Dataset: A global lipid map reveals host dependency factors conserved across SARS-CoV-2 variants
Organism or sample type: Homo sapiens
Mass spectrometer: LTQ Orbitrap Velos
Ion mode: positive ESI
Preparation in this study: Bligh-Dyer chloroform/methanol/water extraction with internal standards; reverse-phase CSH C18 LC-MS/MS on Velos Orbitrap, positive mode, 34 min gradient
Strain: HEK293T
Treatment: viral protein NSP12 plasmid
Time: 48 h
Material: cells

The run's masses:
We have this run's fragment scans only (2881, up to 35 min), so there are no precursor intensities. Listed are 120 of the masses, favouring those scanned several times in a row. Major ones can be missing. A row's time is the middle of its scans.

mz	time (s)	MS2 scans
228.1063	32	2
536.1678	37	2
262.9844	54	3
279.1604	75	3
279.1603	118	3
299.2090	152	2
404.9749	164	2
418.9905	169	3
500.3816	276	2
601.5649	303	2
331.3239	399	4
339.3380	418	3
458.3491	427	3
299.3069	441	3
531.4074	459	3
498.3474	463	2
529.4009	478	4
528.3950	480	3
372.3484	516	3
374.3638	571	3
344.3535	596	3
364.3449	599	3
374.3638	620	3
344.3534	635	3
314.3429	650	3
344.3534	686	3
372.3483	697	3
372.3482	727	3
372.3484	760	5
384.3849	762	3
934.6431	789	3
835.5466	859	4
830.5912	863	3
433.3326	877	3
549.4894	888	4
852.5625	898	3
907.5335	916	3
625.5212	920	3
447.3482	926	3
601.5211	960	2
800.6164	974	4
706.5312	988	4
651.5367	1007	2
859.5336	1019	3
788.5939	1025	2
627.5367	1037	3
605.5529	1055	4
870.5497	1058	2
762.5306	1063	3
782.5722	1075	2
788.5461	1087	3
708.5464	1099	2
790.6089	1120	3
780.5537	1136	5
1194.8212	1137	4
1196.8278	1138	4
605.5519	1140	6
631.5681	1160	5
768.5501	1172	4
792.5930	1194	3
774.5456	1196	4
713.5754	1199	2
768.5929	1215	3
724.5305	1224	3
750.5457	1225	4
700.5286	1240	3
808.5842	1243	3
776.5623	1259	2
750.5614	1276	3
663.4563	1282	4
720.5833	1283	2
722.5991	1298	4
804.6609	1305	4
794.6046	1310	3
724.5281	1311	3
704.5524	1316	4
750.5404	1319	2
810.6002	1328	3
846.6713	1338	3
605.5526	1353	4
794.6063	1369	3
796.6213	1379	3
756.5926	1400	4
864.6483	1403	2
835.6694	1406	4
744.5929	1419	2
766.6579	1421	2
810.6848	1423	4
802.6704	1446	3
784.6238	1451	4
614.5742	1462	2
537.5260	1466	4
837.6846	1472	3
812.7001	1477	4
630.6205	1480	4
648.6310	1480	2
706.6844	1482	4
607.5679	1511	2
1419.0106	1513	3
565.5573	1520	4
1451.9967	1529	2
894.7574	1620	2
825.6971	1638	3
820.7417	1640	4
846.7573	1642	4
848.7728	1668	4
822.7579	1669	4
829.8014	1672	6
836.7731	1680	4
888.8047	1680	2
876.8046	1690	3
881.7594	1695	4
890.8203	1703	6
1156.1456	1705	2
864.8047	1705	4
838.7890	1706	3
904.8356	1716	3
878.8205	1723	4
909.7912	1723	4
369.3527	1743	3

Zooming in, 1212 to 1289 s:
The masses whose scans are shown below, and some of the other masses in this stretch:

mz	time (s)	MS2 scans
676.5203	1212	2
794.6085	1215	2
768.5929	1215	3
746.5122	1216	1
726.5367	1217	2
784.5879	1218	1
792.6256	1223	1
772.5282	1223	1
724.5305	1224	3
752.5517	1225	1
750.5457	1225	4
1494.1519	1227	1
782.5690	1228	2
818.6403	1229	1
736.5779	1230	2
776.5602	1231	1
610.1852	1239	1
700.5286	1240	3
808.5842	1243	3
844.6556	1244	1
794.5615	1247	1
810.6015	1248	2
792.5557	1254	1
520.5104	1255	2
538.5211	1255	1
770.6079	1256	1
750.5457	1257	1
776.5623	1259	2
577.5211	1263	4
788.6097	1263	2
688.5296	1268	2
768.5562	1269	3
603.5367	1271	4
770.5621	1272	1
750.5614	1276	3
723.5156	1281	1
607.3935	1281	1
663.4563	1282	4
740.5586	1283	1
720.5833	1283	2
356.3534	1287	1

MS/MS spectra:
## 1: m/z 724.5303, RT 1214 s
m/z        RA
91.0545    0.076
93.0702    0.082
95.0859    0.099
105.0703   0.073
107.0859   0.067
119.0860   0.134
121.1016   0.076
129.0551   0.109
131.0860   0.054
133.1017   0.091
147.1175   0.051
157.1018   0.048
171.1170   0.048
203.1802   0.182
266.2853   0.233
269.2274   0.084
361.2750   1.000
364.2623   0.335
Ion formula C41H75NO7P+; adduct and structure open. (p = 1.00). Likely class: Glycerophospholipids.
Peak assignments: 91.0545 C7H7+; 93.0702 C7H9+; 95.0859 C7H11+; 105.0703 C8H9+; 107.0859 C8H11+; 119.0860 C9H11+; 121.1016 C9H13+; 129.0551 C6H9O3+; 131.0860 C10H11+; 133.1017 C10H13+; 147.1175 C11H15+; 157.1018 C12H13+; 171.1170 C13H15+; 203.1802 C15H23+; 266.2853 C18H36N+; 269.2274 C20H29+; 361.2750 C23H37O3+; 364.2623 C18H39NO4P+

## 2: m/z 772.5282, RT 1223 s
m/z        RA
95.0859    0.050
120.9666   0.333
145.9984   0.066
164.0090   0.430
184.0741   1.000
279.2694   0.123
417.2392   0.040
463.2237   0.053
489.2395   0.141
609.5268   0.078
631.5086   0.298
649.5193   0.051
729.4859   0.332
Best ion formula, uncertain: C43H76NNaO7P+. (p = 0.76).
Peak assignments: 95.0859 C7H11+; 145.9984 C2H6NNaO3P+; 164.0090 C2H8NNaO4P+; 279.2694 C19H35O+; 417.2392 C19H39NaO6P+; 463.2237 C23H37NaO6P+; 489.2395 C25H39NaO6P+; 609.5268 C41H69O3+; 729.4859 C41H71NaO7P+ loss of C2H5N

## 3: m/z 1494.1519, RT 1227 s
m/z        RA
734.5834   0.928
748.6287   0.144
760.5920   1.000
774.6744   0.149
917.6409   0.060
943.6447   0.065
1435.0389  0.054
Best ion formula, uncertain: C80H164N2NaO16P2+. This ion alone may not settle the call. Much of the strong signal is not assigned to this ion.

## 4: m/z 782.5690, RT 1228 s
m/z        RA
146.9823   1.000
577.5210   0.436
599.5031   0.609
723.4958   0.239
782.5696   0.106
[M+Na]+ of PC 34:1, C42H82NO8P. (p = 0.97).
Peak assignments: 146.9823 C2H5NaO4P+; 577.5210 C37H69O4+; 599.5031 C37H68NaO4+; 723.4958 C39H73NaO8P+ loss of C3H9N; 782.5696 precursor

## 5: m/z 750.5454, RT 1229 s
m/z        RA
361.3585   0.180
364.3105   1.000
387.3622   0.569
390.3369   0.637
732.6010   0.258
Best ion formula, uncertain: C43H77NO7P+. A better scan would help confirm this. (p = 0.74).
Peak assignments: 390.3369 C25H44NO2+

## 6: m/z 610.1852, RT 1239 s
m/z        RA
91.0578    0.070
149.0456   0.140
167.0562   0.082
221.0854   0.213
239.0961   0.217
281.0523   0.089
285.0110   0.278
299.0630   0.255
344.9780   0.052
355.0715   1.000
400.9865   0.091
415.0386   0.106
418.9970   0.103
Reads as siloxane background ion. (p = 0.95)

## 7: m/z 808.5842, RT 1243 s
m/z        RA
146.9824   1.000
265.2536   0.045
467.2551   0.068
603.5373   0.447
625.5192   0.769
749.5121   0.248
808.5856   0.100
Ion formula C44H84NNaO8P+; adduct and structure open. (p = 0.95). Likely class: Glycerophospholipids.
Peak assignments: 146.9824 C2H5NaO4P+; 265.2536 C18H33O+; 467.2551 C23H41NaO6P+; 603.5373 C39H71O4+; 749.5121 C41H75NaO8P+ loss of C3H9N; 808.5856 precursor

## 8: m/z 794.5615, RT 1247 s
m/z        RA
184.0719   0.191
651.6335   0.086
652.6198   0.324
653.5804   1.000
Best ion formula, uncertain: C45H79NO8P+. The selected precursor is its M+2 isotope peak. (p = 0.64)

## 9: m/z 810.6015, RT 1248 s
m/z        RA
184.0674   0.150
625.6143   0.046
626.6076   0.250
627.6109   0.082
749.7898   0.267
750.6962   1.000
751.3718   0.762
Ion formula C46H85NO8P+; adduct and structure open. A better scan would help confirm this. Much of the strong signal is not assigned to this ion.

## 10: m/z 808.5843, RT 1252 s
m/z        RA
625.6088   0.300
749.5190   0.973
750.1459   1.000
Best ion formula, uncertain: C44H84NNaO8P+. A better scan would help confirm this. Much of the strong signal is not assigned to this ion.

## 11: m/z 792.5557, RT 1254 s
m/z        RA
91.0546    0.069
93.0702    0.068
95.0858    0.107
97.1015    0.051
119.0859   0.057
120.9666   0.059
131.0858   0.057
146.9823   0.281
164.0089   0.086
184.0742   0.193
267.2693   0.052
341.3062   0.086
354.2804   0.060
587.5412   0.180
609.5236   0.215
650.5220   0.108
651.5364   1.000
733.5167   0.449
Best ion formula, uncertain: C45H79NO8P+. (p = 0.88). Likely class: Glycerophospholipids.
Peak assignments: 91.0546 C7H7+; 93.0702 C7H9+; 95.0858 C7H11+; 97.1015 C7H13+; 119.0859 C9H11+; 131.0858 C10H11+; 184.0742 C5H15NO4P+; 267.2693 C18H35O+; 341.3062 C21H41O3+; 354.2804 C24H36NO+; 587.5412 C39H71O3+; 651.5364 C43H71O4+

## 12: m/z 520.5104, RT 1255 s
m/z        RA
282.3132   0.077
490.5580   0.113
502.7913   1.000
Best ion formula, uncertain: C34H66NO2+. Much of the strong signal is not assigned to this ion.

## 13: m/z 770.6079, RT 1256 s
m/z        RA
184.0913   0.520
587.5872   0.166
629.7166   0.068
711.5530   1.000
Best ion formula, uncertain: C44H85NO7P+. A better scan would help confirm this.

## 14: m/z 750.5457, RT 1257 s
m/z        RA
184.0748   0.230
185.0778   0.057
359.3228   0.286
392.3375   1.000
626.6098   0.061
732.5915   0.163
Best ion formula, uncertain: C43H77NO7P+. A better scan would help confirm this.

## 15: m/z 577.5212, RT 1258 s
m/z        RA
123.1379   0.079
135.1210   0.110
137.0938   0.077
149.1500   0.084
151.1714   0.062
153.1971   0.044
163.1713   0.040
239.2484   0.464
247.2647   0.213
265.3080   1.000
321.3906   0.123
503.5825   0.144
Best ion formula, uncertain: C37H69O4+. A better scan would help confirm this. Much of the strong signal is not assigned to this ion.

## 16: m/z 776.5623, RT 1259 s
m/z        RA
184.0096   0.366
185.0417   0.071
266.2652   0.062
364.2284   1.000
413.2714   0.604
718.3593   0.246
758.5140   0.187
Best ion formula, uncertain: C45H79NO7P+. A better scan would help confirm this. (p = 0.70).
Peak assignments: 364.2284 C24H30NO2+; 413.2714 C26H37O4+

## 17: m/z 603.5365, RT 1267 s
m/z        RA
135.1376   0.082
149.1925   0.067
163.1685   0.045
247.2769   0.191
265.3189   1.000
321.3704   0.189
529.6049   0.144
Ion formula C39H71O4+; adduct and structure open. A better scan would help confirm this. Much of the strong signal is not assigned to this ion.

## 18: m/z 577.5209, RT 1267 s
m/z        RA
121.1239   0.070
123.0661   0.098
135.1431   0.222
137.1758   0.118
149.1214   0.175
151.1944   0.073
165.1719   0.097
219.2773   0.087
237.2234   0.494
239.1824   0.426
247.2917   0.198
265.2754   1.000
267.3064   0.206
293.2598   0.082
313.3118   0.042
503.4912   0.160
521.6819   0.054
Best ion formula, uncertain: C37H69O4+. Much of the strong signal is not assigned to this ion.

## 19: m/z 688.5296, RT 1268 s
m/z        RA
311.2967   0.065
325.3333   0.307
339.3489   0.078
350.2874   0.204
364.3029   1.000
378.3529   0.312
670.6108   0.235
Ion formula C38H75NO7P+; adduct and structure open. A better scan would help confirm this.

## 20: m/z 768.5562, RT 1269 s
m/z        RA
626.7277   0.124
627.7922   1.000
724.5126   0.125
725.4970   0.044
Best ion formula, uncertain: C43H79NO8P+. Much of the strong signal is not assigned to this ion.

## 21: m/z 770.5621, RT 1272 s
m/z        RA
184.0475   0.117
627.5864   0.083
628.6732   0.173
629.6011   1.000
Best ion formula, uncertain: C43H79NO8P+. The selected precursor is its M+2 isotope peak.

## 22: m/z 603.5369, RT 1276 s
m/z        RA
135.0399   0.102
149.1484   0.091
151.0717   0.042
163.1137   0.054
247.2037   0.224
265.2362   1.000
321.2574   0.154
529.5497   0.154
Best ion formula, uncertain: C39H71O4+. Much of the strong signal is not assigned to this ion.

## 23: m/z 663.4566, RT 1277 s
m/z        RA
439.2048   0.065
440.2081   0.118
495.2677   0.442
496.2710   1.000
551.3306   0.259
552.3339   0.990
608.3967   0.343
[M+H]+ of C42H63O4P, probably Tris(2,4-di-tert-butylphenyl)phosphate, CC(C)(C)c1ccc(OP(=O)(Oc2ccc(C(C)(C)C)cc2C(C)(C)C)Oc2ccc(C(C)(C)C)cc2C(C)(C)C)c(C(C)(C)C)c1.

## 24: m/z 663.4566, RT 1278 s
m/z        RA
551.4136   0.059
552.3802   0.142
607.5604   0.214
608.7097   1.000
Ion formula C42H64O4P+; adduct and structure open. A better scan would help confirm this. Much of the strong signal is not assigned to this ion.

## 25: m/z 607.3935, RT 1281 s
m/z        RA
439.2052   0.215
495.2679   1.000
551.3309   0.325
Ion C38H56O4P+, likely [M+H]+ of C38H55O4P; structure open. (p = 0.88). Likely class: Organic phosphoric acids and derivatives.
Peak assignments: 439.2052 C26H32O4P+; 495.2679 C30H40O4P+; 551.3309 C34H48O4P+ loss of C4H8
Chance of each structure for C38H55O4P [M+H]+: 0.16 CC(C)(C)c1ccc(OP(=O)(Oc2ccc(C(C)(C)C)cc2C(C)(C)C)Oc2ccc(C(C)(C)C)cc2C(C)(C)C)cc1 (in silico); 0.04 (2-tert-butylphenyl) bis(2,4-ditert-butylphenyl) phosphate, CC(C)(C)c1ccc(OP(=O)(Oc2ccccc2C(C)(C)C)Oc2ccc(C(C)(C)C)cc2C(C)(C)C)c(C(C)(C)C)c1; 0.80 other

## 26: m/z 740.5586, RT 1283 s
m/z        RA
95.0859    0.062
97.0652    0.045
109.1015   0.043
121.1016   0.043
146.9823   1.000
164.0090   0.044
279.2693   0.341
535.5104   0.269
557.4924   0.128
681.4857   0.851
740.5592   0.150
Ion C40H80NNaO7P+, likely [M+Na]+ of C40H80NO7P; structure open. (p = 0.88). Likely class: Glycerophospholipids.
Peak assignments: 95.0859 C7H11+; 97.0652 C6H9O+; 109.1015 C8H13+; 121.1016 C9H13+; 146.9823 C2H5NaO4P+; 164.0090 C2H8NNaO4P+; 279.2693 C19H35O+; 535.5104 C35H67O3+; 557.4924 C35H66NaO3+; 681.4857 C37H71NaO7P+ loss of C3H9N; 740.5592 precursor

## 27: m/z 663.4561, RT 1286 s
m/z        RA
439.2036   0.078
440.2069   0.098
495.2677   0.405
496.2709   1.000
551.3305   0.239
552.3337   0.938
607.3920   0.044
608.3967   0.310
[M+H]+ of C42H63O4P, probably Tris(2,4-di-tert-butylphenyl)phosphate, CC(C)(C)c1ccc(OP(=O)(Oc2ccc(C(C)(C)C)cc2C(C)(C)C)Oc2ccc(C(C)(C)C)cc2C(C)(C)C)c(C(C)(C)C)c1.

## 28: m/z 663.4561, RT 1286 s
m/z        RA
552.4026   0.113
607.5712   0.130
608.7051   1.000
Ion formula C42H64O4P+; adduct and structure open. A better scan would help confirm this. Much of the strong signal is not assigned to this ion.

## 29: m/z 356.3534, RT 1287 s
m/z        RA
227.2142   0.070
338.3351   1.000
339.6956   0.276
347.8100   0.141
Best ion formula, uncertain: C22H46NO2+. Much of the strong signal is not assigned to this ion.

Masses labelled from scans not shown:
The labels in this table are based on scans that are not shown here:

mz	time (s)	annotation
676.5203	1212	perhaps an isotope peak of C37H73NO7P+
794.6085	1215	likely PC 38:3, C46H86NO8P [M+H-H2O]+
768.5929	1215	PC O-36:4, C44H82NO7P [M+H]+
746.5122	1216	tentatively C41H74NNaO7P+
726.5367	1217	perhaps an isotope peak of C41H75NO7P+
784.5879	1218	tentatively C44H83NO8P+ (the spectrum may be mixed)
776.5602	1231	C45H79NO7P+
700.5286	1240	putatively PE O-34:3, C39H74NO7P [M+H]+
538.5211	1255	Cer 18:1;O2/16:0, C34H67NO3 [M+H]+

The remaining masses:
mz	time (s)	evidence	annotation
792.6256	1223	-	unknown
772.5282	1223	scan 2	tentatively C43H76NNaO7P+
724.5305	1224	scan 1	C41H75NO7P+
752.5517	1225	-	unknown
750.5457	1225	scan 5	tentatively C43H77NO7P+
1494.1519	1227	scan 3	tentatively C80H164N2NaO16P2+ (the spectrum may be mixed)
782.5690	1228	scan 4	PC 34:1, C42H82NO8P [M+Na]+
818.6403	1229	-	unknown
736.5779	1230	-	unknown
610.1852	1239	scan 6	probably a siloxane background ion
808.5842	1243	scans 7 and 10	C44H84NNaO8P+
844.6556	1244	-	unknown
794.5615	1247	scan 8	perhaps an isotope peak of C45H79NO8P+
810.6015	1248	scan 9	probably C46H85NO8P+ (the spectrum may be mixed)
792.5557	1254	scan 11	tentatively C45H79NO8P+
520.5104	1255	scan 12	tentatively C34H66NO2+ (the spectrum may be mixed)
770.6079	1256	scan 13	tentatively C44H85NO7P+
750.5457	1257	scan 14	tentatively C43H77NO7P+
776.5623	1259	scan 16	tentatively C45H79NO7P+
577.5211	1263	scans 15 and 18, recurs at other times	tentatively C37H69O4+ (the spectrum may be mixed) (perhaps background, or a peak's tail)
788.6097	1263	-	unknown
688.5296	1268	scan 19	probably C38H75NO7P+
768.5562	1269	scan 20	tentatively C43H79NO8P+ (the spectrum may be mixed)
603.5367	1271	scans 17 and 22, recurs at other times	probably C39H71O4+ (the spectrum may be mixed) (perhaps background, or a peak's tail)
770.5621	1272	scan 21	perhaps an isotope peak of C43H79NO8P+
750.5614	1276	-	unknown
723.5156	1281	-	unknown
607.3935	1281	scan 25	probably C38H55O4P [M+H]+
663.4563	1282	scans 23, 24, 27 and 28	likely Tris(2,4-di-tert-butylphenyl)phosphate, C42H63O4P [M+H]+, usually a lab contaminant
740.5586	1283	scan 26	probably C40H80NO7P [M+Na]+
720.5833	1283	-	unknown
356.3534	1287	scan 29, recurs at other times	tentatively C22H46NO2+ (the spectrum may be mixed) (perhaps background, or a peak's tail)